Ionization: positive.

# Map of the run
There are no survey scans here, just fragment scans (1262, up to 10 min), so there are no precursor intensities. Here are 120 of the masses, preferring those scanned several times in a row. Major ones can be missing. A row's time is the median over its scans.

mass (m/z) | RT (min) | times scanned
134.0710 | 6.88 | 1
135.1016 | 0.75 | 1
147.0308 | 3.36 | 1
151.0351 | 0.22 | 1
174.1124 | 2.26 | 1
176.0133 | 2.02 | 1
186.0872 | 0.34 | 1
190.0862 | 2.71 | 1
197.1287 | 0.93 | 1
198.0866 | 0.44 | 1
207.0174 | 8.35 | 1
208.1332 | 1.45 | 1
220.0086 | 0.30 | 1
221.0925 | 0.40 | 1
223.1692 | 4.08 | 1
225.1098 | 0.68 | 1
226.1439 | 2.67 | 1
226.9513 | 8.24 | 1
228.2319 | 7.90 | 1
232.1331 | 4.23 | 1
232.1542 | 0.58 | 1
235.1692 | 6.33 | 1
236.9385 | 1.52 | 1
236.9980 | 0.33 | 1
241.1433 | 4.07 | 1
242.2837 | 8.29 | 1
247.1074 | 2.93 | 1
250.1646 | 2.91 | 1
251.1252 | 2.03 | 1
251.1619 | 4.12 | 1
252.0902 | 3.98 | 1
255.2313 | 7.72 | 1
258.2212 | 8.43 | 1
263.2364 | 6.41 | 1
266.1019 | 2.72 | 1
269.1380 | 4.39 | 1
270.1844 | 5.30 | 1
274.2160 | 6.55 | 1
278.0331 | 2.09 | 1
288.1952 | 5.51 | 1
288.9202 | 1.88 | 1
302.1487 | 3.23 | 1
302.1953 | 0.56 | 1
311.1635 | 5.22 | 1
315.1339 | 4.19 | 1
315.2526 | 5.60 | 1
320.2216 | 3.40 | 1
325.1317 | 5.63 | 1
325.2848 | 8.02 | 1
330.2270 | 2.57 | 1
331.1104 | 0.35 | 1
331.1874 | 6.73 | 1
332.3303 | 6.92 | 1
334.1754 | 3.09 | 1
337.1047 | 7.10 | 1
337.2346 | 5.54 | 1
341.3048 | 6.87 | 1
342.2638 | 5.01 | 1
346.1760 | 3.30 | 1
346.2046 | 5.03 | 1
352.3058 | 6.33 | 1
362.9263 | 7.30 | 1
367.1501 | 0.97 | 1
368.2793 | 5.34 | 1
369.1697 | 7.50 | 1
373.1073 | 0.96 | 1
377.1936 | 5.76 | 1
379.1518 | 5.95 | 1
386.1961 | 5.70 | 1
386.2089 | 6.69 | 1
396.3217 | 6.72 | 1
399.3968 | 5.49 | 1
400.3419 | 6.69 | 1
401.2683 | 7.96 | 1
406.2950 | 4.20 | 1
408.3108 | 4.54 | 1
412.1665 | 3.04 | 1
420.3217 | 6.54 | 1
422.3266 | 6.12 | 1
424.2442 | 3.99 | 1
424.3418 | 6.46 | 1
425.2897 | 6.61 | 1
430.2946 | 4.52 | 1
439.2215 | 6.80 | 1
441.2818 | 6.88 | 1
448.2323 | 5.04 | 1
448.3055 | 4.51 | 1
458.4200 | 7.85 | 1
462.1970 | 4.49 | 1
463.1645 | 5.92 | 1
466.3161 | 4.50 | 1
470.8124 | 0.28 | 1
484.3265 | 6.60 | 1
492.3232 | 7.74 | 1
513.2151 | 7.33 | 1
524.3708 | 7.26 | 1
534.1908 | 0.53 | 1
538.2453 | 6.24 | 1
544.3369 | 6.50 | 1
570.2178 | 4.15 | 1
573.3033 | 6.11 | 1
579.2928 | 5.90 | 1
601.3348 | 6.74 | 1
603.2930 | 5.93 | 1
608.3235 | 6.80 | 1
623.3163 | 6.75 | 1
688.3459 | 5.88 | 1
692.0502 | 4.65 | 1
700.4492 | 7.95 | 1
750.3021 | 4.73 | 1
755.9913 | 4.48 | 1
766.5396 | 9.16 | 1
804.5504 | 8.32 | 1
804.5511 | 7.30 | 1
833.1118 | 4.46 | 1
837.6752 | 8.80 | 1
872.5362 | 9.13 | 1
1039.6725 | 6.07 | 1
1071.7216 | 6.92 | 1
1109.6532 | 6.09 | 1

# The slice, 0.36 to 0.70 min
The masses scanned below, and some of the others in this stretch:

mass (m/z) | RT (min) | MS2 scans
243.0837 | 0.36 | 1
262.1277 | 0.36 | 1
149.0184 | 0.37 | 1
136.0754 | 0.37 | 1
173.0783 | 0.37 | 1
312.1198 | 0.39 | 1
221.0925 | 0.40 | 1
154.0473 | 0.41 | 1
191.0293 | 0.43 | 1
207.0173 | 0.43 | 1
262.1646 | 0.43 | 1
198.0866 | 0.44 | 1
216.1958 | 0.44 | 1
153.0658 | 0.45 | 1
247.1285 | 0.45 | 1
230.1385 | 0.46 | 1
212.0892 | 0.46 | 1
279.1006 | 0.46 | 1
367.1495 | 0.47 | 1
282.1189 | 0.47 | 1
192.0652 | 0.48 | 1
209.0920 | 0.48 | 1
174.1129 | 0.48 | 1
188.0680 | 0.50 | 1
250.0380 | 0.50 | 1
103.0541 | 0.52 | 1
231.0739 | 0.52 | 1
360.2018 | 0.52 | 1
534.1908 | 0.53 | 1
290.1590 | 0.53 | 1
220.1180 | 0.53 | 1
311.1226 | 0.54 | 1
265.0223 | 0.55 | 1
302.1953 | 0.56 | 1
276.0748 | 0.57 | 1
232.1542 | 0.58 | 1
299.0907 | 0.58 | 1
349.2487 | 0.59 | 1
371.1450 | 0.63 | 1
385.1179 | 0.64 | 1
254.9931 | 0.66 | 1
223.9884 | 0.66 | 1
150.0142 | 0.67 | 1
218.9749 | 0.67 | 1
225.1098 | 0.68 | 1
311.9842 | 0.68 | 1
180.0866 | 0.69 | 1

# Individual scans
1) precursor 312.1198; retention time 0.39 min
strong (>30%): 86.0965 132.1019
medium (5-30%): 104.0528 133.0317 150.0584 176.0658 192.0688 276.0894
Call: Fragments with one fitting formula: 132.1019 C6H14NO2+, 86.0965 C5H12N+.

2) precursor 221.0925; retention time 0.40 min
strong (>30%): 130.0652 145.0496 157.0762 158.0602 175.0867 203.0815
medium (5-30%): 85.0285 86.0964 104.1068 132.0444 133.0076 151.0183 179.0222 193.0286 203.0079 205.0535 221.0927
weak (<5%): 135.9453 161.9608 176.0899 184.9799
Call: Ion C11H13N2O3+, likely [M+H]+ of C11H12N2O3; structure open.
Chance of each structure for C11H12N2O3 [M+H]+: Oxindolylalanine, NC(CC1C(=O)Nc2ccccc21)C(=O)O (33%); O=C(O)C1CC2(O)c3ccccc3NC2N1 (12%); O=CC1CC2(O)c3ccccc3NC2(O)N1 (5%); not listed (50%)

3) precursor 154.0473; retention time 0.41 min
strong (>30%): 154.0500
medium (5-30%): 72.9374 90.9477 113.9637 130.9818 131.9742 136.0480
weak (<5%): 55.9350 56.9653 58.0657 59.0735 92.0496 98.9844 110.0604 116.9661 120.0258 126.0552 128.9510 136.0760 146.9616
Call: Fragments with one fitting formula: 58.0657 C3H8N+.

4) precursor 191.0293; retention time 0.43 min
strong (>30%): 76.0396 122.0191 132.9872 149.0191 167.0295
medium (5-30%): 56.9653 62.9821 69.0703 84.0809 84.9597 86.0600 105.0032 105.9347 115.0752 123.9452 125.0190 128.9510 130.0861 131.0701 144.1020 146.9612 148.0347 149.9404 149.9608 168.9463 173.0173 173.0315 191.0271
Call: Losses from the precursor: C2H2O to 149.0191. Fragments with one fitting formula: 76.0396 C2H6NO2+.

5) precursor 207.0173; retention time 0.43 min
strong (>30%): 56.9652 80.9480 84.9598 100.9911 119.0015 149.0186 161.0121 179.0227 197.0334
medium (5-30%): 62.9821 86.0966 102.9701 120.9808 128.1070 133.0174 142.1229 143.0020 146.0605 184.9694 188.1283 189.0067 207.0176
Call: Reads as calcium adduct ion (CaC5H11O6+).

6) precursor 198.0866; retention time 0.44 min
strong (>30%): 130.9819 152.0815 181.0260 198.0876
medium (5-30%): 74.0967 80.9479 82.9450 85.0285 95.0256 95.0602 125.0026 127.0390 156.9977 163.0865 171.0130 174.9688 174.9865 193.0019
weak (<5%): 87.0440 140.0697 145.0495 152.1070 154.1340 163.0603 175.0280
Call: Ion formula probably C8H12N3O3+. A better scan would help confirm this. Much of the strong signal is not assigned to this ion.

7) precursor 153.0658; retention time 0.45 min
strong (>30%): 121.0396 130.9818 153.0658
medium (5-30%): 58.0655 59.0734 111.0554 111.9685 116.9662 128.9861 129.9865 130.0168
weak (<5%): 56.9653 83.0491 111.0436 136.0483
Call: Peaks explained: 121.0396 C6H5N2O+, 111.0554 C5H7N2O+, 111.0436 C6H7O2+. Ion C7H9N2O2+, likely [M+H]+ of C7H8N2O2; structure open.

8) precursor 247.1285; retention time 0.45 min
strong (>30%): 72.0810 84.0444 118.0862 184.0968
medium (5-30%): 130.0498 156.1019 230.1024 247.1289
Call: [M+H]+ of C10H18N2O5, probably gamma-glutamylvaline, CC(C)C(NC(=O)CCC(N)C(=O)O)C(=O)O. Likely class: Carboxylic acids and derivatives.
Chance of each structure for C10H18N2O5 [M+H]+: gamma-glutamylvaline, CC(C)C(NC(=O)CCC(N)C(=O)O)C(=O)O (71%); 2-amino-5-[[(1S)-1-carboxybutyl]amino]-5-oxopentanoic acid, CCCC(NC(=O)CCC(N)C(=O)O)C(=O)O (4%); not listed (25%)

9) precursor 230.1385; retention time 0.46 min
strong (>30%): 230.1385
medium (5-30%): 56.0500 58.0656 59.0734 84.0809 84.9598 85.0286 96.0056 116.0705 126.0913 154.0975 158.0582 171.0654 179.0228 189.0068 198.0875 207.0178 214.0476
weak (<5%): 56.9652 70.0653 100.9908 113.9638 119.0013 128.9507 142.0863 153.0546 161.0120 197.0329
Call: Ion formula C11H20NO4+; adduct and structure open. A better scan would help confirm this.

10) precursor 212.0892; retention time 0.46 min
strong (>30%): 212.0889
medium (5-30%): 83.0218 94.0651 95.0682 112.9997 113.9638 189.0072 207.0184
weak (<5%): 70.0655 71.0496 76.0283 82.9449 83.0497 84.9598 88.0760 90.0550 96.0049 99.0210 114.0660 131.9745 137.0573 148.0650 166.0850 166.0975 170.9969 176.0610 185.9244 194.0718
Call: Ion formula C8H15NNaO4+; adduct and structure open. Another ion of the same compound would help confirm this.

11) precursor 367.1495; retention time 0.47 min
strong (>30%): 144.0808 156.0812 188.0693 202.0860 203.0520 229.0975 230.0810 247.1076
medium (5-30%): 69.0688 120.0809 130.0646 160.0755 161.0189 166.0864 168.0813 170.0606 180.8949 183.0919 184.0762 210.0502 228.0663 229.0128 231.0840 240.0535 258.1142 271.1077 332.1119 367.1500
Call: Fragments: 247.1076 C13H15N2O3+, 230.0810 C13H12NO3+, 229.0975 C13H13N2O2+, 202.0860 C12H12NO2+, 156.0812 C11H10N+, 144.0808 C10H10N+. Likely 1-beta-D-Glucopyranosyl-L-tryptophan, NC(Cc1cn(C2OC(CO)C(O)C(O)C2O)c2ccccc12)C(=O)O or a close isomer (C17H22N2O7, [M+H]+).

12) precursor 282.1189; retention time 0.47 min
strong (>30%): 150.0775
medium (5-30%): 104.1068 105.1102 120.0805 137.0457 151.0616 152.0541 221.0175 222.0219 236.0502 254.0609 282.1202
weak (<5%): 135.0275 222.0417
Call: Assigned product ions: 151.0616 C6H7N4O+, 150.0775 C6H8N5+, 137.0457 C5H5N4O+, 120.0805 C8H10N+. Ion formula probably C11H16N5O4+.

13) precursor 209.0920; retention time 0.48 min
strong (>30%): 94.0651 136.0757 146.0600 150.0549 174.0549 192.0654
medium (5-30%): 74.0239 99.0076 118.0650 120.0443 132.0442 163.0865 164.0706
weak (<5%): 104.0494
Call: C10H12N2O3, seen as [M+H]+. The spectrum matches Kynurenine, Nc1ccccc1C(=O)CC(N)C(=O)O (MSI level 2). No standard was run, so an isomer is possible. Class: Organic oxygen compounds / Organooxygen compounds.

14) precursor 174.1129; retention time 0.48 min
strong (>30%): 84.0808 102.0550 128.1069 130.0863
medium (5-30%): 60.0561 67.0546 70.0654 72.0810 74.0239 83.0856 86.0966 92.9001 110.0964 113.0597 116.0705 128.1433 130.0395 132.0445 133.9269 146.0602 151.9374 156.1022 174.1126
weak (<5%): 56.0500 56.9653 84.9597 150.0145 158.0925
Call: Fragment formulas: 130.0863 C6H12NO2+, 128.1069 C7H14NO+, 102.0550 C4H8NO2+, 86.0966 C5H12N+, 84.0808 C5H10N+, 74.0239 C2H4NO2+. Ion C8H16NO3+, likely [M+H]+ of C8H15NO3; structure open. Likely class: Carboxylic acids and derivatives.

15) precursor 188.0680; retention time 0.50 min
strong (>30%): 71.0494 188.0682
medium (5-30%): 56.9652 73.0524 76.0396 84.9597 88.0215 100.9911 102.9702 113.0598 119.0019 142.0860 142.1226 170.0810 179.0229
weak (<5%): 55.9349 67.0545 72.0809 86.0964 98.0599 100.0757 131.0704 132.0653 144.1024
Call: Ion formula C9H11NNaO2+; adduct and structure open. Another ion of the same compound would help confirm this.

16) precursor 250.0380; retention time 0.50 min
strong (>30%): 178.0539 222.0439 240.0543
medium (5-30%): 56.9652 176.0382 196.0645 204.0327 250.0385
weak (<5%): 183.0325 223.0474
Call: Reads as calcium adduct ion (CaC10H12NO4+).

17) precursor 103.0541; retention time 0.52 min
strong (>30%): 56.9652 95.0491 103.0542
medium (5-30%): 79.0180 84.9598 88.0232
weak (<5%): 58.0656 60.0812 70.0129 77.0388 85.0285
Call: Ion formula probably C8H7+. Possibly formed in the source. Much of the strong signal is not assigned to this ion.

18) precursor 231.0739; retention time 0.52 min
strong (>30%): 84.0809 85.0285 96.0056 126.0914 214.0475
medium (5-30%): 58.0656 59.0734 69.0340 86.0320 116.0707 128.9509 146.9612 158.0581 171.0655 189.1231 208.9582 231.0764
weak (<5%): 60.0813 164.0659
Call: Comes out with scan 13, and together they fit one molecule, C10H12N2O3, as [M+H]+ there and [M+Na]+ here. Peaks explained: 214.0475 C10H9NNaO3+, 158.0581 C8H9NNaO+, 126.0914 C7H12NO+, 96.0056 C2H3NNaO2+, 85.0285 C4H5O2+, 84.0809 C5H10N+. [M+Na]+ of C10H12N2O3, probably Kynurenine, Nc1ccccc1C(=O)CC(N)C(=O)O. Likely class: Organooxygen compounds.
Chance of each structure for C10H12N2O3 [M+Na]+: Kynurenine, Nc1ccccc1C(=O)CC(N)C(=O)O (84%); not listed (16%)

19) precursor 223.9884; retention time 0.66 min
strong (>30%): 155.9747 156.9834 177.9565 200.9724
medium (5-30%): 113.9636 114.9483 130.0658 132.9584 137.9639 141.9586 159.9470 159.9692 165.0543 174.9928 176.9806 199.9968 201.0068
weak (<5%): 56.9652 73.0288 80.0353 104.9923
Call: Likely inorganic or metal-containing ion.

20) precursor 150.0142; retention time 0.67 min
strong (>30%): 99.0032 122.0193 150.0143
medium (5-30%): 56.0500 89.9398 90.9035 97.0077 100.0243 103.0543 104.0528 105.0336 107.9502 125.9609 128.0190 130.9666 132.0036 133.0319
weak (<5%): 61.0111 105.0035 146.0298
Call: Losses from the precursor: H2O to 132.0036, CO to 122.0193.

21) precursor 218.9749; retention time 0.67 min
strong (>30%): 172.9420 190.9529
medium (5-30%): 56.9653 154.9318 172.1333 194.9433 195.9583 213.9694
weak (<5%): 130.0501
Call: Likely inorganic or metal-containing ion.

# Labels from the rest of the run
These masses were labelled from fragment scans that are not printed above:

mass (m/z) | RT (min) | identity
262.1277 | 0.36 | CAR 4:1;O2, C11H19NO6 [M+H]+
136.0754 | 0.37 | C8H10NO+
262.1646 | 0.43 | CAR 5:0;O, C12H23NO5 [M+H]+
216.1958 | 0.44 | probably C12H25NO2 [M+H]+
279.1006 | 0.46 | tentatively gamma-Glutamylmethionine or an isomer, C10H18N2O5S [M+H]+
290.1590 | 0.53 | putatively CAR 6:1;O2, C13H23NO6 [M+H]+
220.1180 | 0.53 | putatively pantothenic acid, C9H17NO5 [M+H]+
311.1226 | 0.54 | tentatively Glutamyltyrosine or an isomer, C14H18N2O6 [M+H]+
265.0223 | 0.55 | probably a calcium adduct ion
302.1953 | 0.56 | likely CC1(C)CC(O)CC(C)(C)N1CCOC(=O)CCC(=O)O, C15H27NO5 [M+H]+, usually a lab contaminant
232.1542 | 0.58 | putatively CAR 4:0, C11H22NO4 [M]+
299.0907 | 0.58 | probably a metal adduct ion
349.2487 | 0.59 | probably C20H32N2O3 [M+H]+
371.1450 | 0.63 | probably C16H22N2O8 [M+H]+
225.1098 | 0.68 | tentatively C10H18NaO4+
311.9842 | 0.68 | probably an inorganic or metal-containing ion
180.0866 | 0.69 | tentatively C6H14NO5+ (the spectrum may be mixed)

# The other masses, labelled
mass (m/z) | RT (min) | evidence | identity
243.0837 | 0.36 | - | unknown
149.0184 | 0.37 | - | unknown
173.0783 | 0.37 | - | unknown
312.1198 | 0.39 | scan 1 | unknown
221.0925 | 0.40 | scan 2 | probably C11H12N2O3 [M+H]+
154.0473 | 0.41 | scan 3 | unknown
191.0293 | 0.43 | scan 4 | unknown
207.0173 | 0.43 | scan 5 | probably a calcium adduct ion
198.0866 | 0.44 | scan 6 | tentatively C8H12N3O3+ (the spectrum may be mixed)
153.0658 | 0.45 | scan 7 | probably C7H8N2O2 [M+H]+
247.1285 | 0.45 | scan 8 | likely gamma-glutamylvaline, C10H18N2O5 [M+H]+
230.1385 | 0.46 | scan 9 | probably C11H20NO4+
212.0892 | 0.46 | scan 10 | probably C8H15NNaO4+
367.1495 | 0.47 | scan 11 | likely 1-beta-D-Glucopyranosyl-L-tryptophan or an isomer, C17H22N2O7 [M+H]+
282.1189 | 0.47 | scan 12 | tentatively C11H16N5O4+
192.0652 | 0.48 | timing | probably [M+H-NH3]+ of the molecule that gives 209.0920 (putatively Kynurenine)
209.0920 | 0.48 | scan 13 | putatively Kynurenine, C10H12N2O3 [M+H]+
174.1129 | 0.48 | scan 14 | probably C8H15NO3 [M+H]+
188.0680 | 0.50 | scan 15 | probably C9H11NNaO2+
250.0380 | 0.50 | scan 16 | probably a calcium adduct ion
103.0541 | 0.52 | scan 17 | tentatively C8H7+ (the spectrum may be mixed)
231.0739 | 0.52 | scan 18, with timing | probably [M+Na]+ of the molecule that gives 209.0920 (putatively Kynurenine)
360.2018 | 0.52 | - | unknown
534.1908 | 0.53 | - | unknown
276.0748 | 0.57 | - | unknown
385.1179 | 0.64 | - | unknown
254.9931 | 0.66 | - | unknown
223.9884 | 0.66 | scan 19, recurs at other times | probably an inorganic or metal-containing ion (perhaps background, or a peak's tail)
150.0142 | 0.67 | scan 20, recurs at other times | unknown (perhaps background, or a peak's tail)
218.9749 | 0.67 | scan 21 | probably an inorganic or metal-containing ion

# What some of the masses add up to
- At 0.48 min, 3 masses probably come from one molecule, putatively Kynurenine (C10H12N2O3): 209.0920 [M+H]+, 231.0739 [M+Na]+ and 192.0652 [M+H-NH3]+.